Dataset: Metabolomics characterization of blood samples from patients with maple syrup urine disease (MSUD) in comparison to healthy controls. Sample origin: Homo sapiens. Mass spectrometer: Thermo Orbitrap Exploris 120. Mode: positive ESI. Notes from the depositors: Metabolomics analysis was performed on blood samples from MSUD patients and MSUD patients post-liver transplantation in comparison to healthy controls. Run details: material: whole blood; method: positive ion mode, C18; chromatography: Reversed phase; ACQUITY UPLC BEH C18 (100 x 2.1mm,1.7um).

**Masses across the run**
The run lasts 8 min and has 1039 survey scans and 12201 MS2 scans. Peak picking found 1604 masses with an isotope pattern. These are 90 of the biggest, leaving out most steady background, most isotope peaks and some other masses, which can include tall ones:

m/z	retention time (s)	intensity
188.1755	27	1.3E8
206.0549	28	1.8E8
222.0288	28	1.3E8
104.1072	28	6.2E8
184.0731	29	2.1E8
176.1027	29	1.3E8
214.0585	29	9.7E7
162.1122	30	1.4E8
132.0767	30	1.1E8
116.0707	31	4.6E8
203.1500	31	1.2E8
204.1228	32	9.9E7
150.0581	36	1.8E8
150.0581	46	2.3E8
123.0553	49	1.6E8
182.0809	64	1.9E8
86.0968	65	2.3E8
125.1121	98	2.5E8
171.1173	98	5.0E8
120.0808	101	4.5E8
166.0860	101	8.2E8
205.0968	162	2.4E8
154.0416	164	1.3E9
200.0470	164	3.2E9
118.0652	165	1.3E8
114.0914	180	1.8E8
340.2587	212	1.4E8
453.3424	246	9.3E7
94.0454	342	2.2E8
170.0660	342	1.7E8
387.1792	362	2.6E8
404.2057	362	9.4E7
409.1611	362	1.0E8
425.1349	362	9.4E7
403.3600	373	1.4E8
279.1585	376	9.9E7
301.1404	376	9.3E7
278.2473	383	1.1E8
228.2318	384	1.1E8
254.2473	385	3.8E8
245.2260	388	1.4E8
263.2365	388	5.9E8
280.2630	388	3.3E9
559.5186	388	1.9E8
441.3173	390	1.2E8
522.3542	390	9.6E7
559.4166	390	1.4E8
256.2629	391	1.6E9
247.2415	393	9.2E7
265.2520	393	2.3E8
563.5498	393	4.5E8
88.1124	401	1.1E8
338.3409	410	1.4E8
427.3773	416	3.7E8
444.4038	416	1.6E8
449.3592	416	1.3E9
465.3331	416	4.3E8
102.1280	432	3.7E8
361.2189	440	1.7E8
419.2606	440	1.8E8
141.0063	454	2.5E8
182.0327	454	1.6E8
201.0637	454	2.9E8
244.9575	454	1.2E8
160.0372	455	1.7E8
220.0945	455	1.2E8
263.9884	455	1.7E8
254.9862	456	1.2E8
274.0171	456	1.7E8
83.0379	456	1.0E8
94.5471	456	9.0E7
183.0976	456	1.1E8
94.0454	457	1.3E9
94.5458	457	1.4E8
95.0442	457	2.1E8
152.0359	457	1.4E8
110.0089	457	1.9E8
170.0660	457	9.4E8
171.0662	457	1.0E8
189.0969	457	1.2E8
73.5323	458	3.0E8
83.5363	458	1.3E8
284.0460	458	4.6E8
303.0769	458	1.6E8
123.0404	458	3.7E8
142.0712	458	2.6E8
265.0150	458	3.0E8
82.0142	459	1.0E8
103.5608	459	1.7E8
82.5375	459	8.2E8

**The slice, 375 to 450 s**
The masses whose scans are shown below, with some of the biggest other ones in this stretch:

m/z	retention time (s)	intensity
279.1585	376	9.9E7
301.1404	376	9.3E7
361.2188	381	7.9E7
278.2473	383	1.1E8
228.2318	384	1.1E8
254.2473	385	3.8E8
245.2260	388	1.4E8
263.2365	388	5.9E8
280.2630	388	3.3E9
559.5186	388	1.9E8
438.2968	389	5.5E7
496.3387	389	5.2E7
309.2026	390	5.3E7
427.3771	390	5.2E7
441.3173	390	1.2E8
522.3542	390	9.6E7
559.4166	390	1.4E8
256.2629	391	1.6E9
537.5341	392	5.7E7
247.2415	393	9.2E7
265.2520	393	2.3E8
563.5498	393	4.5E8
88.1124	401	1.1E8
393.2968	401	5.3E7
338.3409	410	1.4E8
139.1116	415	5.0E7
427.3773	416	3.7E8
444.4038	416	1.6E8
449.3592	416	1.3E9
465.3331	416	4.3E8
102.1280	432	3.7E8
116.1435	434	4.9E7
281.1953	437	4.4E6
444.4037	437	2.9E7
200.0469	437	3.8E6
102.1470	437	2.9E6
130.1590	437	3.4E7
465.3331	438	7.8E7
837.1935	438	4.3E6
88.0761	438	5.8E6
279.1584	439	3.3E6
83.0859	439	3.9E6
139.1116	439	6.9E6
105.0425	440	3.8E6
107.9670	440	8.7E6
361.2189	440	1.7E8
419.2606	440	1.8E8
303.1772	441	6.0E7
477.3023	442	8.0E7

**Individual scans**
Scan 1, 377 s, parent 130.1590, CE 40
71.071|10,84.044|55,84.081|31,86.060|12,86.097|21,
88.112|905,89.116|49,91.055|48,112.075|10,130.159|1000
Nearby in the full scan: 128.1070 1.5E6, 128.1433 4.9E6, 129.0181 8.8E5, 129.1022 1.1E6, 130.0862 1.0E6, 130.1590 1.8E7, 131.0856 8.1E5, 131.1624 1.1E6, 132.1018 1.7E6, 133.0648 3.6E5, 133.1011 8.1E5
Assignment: The ion is C8H20N+. (p = 1.00). Likely class: Organonitrogen compounds.
Peak formulas, by exact mass:
- 88.112 C5H14N+
- 130.159 C8H20N+ precursor

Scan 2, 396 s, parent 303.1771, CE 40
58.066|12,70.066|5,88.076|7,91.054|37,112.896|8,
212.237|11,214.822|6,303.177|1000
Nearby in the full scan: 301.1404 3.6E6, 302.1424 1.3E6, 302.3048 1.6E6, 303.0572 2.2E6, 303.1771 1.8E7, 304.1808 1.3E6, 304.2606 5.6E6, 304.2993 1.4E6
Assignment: Small ions: 91.054 C7H7+, 88.076 C4H10NO+, 70.066 C4H8N+, 58.066 C3H8N+. Possible markers: 91.054 (benzyl or tropylium). Formula: undetermined. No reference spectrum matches.

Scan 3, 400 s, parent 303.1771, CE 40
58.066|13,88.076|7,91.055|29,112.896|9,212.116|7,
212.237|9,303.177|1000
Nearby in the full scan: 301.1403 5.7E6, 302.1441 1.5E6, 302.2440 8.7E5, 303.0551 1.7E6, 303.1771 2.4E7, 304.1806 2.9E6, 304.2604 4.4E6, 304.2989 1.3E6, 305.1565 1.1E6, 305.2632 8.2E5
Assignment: Small ions: 91.055 C7H7+, 88.076 C4H10NO+, 58.066 C3H8N+. Possible markers: 91.055 (benzyl or tropylium). Formula: undetermined. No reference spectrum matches.

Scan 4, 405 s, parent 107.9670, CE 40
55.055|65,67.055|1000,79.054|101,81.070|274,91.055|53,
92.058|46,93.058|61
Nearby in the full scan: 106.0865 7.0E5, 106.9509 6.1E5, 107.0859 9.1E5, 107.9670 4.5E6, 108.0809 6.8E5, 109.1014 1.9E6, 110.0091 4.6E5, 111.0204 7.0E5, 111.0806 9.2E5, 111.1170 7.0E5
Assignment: Formula: undetermined. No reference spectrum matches.

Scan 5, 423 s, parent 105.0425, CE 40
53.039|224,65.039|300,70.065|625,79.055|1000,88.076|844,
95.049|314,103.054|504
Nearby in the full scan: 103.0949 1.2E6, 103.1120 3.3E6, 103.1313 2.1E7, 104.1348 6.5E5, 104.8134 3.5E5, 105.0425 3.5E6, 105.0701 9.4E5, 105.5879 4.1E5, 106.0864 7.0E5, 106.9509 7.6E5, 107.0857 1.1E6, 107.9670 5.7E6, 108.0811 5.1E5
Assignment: Small ions: 53.039 C4H5+. Formula: undetermined. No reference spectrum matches.

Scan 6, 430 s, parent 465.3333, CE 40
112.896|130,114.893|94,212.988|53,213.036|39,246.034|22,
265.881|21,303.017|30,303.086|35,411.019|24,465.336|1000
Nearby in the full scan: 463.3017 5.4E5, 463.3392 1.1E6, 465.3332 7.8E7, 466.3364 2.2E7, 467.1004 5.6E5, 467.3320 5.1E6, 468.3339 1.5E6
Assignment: The ion is C26H50KO4+. Another ion of the same compound would help confirm this.

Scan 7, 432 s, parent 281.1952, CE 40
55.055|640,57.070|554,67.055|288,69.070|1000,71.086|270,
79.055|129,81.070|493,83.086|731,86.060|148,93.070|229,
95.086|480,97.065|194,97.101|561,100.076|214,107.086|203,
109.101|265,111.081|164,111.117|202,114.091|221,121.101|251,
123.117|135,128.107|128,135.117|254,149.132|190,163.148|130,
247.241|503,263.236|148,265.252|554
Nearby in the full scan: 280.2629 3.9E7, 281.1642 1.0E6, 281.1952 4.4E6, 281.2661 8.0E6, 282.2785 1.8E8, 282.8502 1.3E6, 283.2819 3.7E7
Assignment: Ion formula probably C13H29O6+. (p = 0.65) The spectrum may be mixed.
Peak formulas, by exact mass:
- 55.055 C4H7+
- 57.070 C4H9+
- 67.055 C5H7+
- 69.070 C5H9+
- 71.086 C5H11+
- 79.055 C6H7+
- 81.070 C6H9+
- 83.086 C6H11+
- 93.070 C7H9+
- 95.086 C7H11+
- 97.065 C6H9O+
- 97.101 C7H13+
- 107.086 C8H11+
- 109.101 C8H13+
- 111.081 C7H11O+
- 111.117 C8H15+
- 121.101 C9H13+
- 123.117 C9H15+
- 135.117 C10H15+
- 149.132 C11H17+
- 163.148 C12H19+

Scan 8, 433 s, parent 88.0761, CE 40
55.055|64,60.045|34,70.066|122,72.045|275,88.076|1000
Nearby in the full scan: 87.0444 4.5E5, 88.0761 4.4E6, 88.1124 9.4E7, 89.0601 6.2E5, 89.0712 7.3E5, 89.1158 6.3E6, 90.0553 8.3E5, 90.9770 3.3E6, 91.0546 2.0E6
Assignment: C4H10NO+; most likely C4H9NO as [M+H]+. No structure assigned. (p = 0.88) The spectrum may be mixed.
Peak formulas, by exact mass:
- 60.045 C2H6NO+
- 70.066 C4H8N+
- 72.045 C3H6NO+
- 88.076 C4H10NO+ precursor
Structure candidates for C4H9NO [M+H]+, most likely first:
- 18% Butyramide, CCCC(N)=O
- 15% Dimethylacetamide, CC(=O)N(C)C
- 6% Isobutyramide, CC(C)C(N)=O
- 6% 3-aminobut-3-en-1-ol, C=C(N)CCO
- 55% none of these

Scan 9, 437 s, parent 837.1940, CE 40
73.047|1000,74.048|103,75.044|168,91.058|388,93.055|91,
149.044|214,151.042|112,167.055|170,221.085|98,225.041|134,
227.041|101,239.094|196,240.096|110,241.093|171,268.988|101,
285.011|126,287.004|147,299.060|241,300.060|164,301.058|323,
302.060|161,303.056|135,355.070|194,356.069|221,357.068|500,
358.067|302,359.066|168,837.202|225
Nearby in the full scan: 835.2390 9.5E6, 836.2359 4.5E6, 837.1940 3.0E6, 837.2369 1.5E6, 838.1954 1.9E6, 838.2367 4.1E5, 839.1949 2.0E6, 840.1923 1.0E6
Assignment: Small ions: 93.055 C3H9O3+, 75.044 C3H7O2+. Formula: undetermined. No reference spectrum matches.

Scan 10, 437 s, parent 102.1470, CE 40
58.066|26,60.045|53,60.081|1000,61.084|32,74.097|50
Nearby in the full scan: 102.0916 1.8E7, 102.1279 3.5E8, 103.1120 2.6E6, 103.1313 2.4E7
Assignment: Formula: undetermined. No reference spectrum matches. The spectrum may be mixed.

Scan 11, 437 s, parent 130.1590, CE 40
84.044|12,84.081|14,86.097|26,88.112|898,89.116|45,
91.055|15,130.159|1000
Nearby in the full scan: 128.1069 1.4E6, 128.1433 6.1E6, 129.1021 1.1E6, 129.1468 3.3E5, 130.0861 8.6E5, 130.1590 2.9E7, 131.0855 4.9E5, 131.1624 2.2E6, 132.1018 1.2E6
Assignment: The ion is C8H20N+. (p = 1.00). Likely class: Organonitrogen compounds.
Peak formulas, by exact mass:
- 88.112 C5H14N+
- 130.159 C8H20N+ precursor

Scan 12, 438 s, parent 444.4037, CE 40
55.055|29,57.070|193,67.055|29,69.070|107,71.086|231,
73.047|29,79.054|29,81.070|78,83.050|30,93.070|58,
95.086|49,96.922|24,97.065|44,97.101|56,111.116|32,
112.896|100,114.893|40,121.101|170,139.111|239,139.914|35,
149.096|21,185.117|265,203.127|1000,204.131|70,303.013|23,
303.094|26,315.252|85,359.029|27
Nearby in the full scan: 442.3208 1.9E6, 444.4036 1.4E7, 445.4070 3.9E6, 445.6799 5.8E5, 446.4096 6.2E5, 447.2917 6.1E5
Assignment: C26H54NO4+; most likely C26H50O4 as [M+NH4]+. No structure assigned. (p = 0.91). Likely class: Fatty Acyls.
Peak formulas, by exact mass:
- 57.070 C4H9+
- 69.070 C5H9+
- 71.086 C5H11+
- 81.070 C6H9+
- 93.070 C7H9+
- 95.086 C7H11+
- 97.065 C6H9O+
- 97.101 C7H13+
- 121.101 C9H13+
- 139.111 C9H15O+
- 185.117 C10H17O3+
- 203.127 C10H19O4+
- 315.252 C18H35O4+
Structure candidates for C26H50O4 [M+NH4]+, most likely first:
- 22% bis (2ethylhexyl) sebacate, CCCCC(CC)COC(=O)CCCCCCCCC(=O)OCC(CC)CCCC
- 8% Dioctyl sebacate, CCCCCCCCOC(=O)CCCCCCCCC(=O)OCCCCCCCC
- 70% none of these

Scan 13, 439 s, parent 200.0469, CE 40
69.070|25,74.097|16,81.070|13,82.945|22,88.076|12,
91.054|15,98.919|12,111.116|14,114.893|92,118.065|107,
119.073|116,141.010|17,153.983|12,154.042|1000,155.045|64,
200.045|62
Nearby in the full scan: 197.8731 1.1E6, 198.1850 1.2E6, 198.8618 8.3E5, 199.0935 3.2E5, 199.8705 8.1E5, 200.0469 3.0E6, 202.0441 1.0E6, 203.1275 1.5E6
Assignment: Fenclonine, C9H10ClNO2, [M+H]+, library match (level 2). SMILES NC(Cc1ccc(Cl)cc1)C(=O)O. Compound class: Carboxylic acids and derivatives.
Peak formulas, by exact mass:
- 118.065 C8H8N+
- 119.073 C8H9N+•
- 141.010 C7H6ClO+
- 154.042 C8H9ClN+

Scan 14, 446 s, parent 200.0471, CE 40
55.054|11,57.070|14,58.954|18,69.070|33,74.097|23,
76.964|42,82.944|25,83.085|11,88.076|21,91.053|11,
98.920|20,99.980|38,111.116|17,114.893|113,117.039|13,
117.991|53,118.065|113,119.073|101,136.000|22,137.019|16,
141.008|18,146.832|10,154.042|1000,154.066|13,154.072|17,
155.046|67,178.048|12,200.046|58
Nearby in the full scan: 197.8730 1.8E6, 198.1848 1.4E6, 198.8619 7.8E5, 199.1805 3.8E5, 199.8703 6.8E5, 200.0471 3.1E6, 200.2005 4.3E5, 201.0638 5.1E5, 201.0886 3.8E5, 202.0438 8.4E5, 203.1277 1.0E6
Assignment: Tentatively Fenclonine, NC(Cc1ccc(Cl)cc1)C(=O)O (C9H10ClNO2, [M+H]+). (p = 0.53).
Peak formulas, by exact mass:
- 118.065 C8H8N+
- 119.073 C8H9N+•
- 154.042 C8H9ClN+
- 200.046 C9H11ClNO2+ precursor
Structure candidates for C9H10ClNO2 [M+H]+, most likely first:
- 53% Fenclonine, NC(Cc1ccc(Cl)cc1)C(=O)O
- 7% 2-Chloro-phenylalanine, NC(Cc1ccccc1Cl)C(=O)O
- 5% 3-chloro-phenylalanine, NC(Cc1cccc(Cl)c1)C(=O)O
- 35% none of these

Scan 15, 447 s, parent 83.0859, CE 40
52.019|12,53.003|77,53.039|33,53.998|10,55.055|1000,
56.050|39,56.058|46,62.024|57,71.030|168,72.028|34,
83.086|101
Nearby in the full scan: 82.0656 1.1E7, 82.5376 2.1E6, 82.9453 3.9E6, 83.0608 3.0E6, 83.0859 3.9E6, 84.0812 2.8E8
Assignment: Losses from the precursor: C2H4 to 55.055. Small ions: 55.055 C4H7+. Formula: undetermined. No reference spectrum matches. The spectrum may be mixed.

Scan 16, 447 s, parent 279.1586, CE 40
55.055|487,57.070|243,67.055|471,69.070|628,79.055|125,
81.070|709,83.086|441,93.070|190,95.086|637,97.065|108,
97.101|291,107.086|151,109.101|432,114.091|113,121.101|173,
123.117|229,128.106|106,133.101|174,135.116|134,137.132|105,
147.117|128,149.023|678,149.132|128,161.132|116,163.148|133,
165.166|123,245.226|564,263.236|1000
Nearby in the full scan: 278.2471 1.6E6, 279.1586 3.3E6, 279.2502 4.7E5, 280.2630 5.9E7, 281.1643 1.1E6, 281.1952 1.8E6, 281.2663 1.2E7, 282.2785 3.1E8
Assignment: C16H23O4+; most likely C16H22O4 as [M+H]+. No structure assigned. (p = 0.98). Likely class: Benzene and substituted derivatives.
Peak formulas, by exact mass:
- 55.055 C4H7+
- 57.070 C4H9+
- 67.055 C5H7+
- 69.070 C5H9+
- 79.055 C6H7+
- 81.070 C6H9+
- 83.086 C6H11+
- 93.070 C7H9+
- 95.086 C7H11+
- 97.065 C6H9O+
- 97.101 C7H13+
- 107.086 C8H11+
- 109.101 C8H13+
- 121.101 C9H13+
- 123.117 C9H15+
- 133.101 C10H13+
- 135.116 C10H15+
- 137.132 C10H17+
- 147.117 C11H15+
- 149.023 C8H5O3+
- 149.132 C11H17+
- 161.132 C12H17+
- 163.148 C12H19+

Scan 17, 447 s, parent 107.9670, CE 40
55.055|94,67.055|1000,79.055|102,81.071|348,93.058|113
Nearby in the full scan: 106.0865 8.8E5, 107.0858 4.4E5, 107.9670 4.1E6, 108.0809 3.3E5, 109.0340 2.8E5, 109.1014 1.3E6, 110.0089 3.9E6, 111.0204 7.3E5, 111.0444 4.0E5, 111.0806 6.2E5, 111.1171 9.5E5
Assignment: Formula: undetermined. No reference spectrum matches.

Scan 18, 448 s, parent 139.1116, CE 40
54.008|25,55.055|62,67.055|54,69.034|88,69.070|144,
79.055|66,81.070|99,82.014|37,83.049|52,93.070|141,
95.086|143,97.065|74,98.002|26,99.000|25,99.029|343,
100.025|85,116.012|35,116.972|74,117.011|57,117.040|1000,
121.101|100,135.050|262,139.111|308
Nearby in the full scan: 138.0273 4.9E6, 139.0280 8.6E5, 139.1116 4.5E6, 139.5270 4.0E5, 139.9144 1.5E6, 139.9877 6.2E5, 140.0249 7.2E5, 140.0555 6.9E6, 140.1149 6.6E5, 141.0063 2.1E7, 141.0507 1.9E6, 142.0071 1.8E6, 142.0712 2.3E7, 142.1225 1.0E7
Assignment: The ion is C9H15O+. Some main peaks are unassigned, so the spectrum may be mixed.

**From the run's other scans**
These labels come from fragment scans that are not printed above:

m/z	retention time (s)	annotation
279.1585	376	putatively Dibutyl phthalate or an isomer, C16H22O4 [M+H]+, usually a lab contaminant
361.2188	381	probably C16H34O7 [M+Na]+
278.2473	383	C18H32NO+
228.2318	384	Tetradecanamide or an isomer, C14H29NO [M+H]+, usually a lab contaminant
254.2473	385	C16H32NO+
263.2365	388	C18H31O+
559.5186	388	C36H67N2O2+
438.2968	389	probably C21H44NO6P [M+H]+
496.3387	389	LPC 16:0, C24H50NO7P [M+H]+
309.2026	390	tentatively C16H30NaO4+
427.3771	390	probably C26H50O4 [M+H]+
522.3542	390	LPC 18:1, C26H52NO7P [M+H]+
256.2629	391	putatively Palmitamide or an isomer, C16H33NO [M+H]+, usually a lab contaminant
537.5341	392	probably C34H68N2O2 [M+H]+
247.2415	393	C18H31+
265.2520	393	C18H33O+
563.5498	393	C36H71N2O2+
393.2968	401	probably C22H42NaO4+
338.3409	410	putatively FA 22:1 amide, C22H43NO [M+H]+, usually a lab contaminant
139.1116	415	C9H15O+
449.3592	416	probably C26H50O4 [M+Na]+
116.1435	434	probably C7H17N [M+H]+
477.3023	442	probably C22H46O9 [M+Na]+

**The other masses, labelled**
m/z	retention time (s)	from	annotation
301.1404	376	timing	probably [M+Na]+ of the molecule that gives 279.1585 (putatively Dibutyl phthalate or an isomer), usually a lab contaminant
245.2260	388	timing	probably [M+H-H2O]+ of the molecule that gives 263.2365 (C18H30O)
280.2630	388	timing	probably [M+NH4]+ of the molecule that gives 263.2365 (C18H30O)
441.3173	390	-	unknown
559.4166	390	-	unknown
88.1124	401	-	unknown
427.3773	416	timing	probably [M+H]+ of the molecule that gives 449.3592 (C26H50O4)
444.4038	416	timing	probably [M+NH4]+ of the molecule that gives 449.3592 (C26H50O4)
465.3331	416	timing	probably [M+K]+ of the molecule that gives 449.3592 (C26H50O4)
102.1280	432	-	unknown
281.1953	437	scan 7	tentatively C13H29O6+ (the spectrum may be mixed)
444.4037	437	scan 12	probably C26H50O4 [M+NH4]+
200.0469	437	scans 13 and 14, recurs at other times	putatively Fenclonine, C9H10ClNO2 [M+H]+, often an added standard (perhaps background, or a peak's tail)
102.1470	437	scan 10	unknown
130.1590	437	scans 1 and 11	C8H20N+
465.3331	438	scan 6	probably C26H50KO4+
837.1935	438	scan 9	unknown
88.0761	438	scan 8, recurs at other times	probably C4H9NO [M+H]+ (the spectrum may be mixed) (perhaps background, or a peak's tail)
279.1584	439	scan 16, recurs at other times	probably C16H22O4 [M+H]+ (perhaps background, or a peak's tail)
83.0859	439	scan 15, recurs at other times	unknown (perhaps background, or a peak's tail)
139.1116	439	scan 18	probably C9H15O+ (the spectrum may be mixed)
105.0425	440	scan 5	unknown
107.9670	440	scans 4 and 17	unknown
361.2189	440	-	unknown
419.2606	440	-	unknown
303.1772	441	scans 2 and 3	unknown

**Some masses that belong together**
- At 376 s, 2 masses probably come from one molecule, putatively Dibutyl phthalate or an isomer (C16H22O4), usually a lab contaminant: 279.1585 [M+H]+ and 301.1404 [M+Na]+.
- At 388 s, 3 masses probably come from one molecule, C18H30O: 263.2365 [M+H]+, 280.2630 [M+NH4]+ and 245.2260 [M+H-H2O]+.
- At 416 s, 4 masses probably come from one molecule, C26H50O4: 449.3592 [M+Na]+, 427.3773 [M+H]+, 444.4038 [M+NH4]+ and 465.3331 [M+K]+.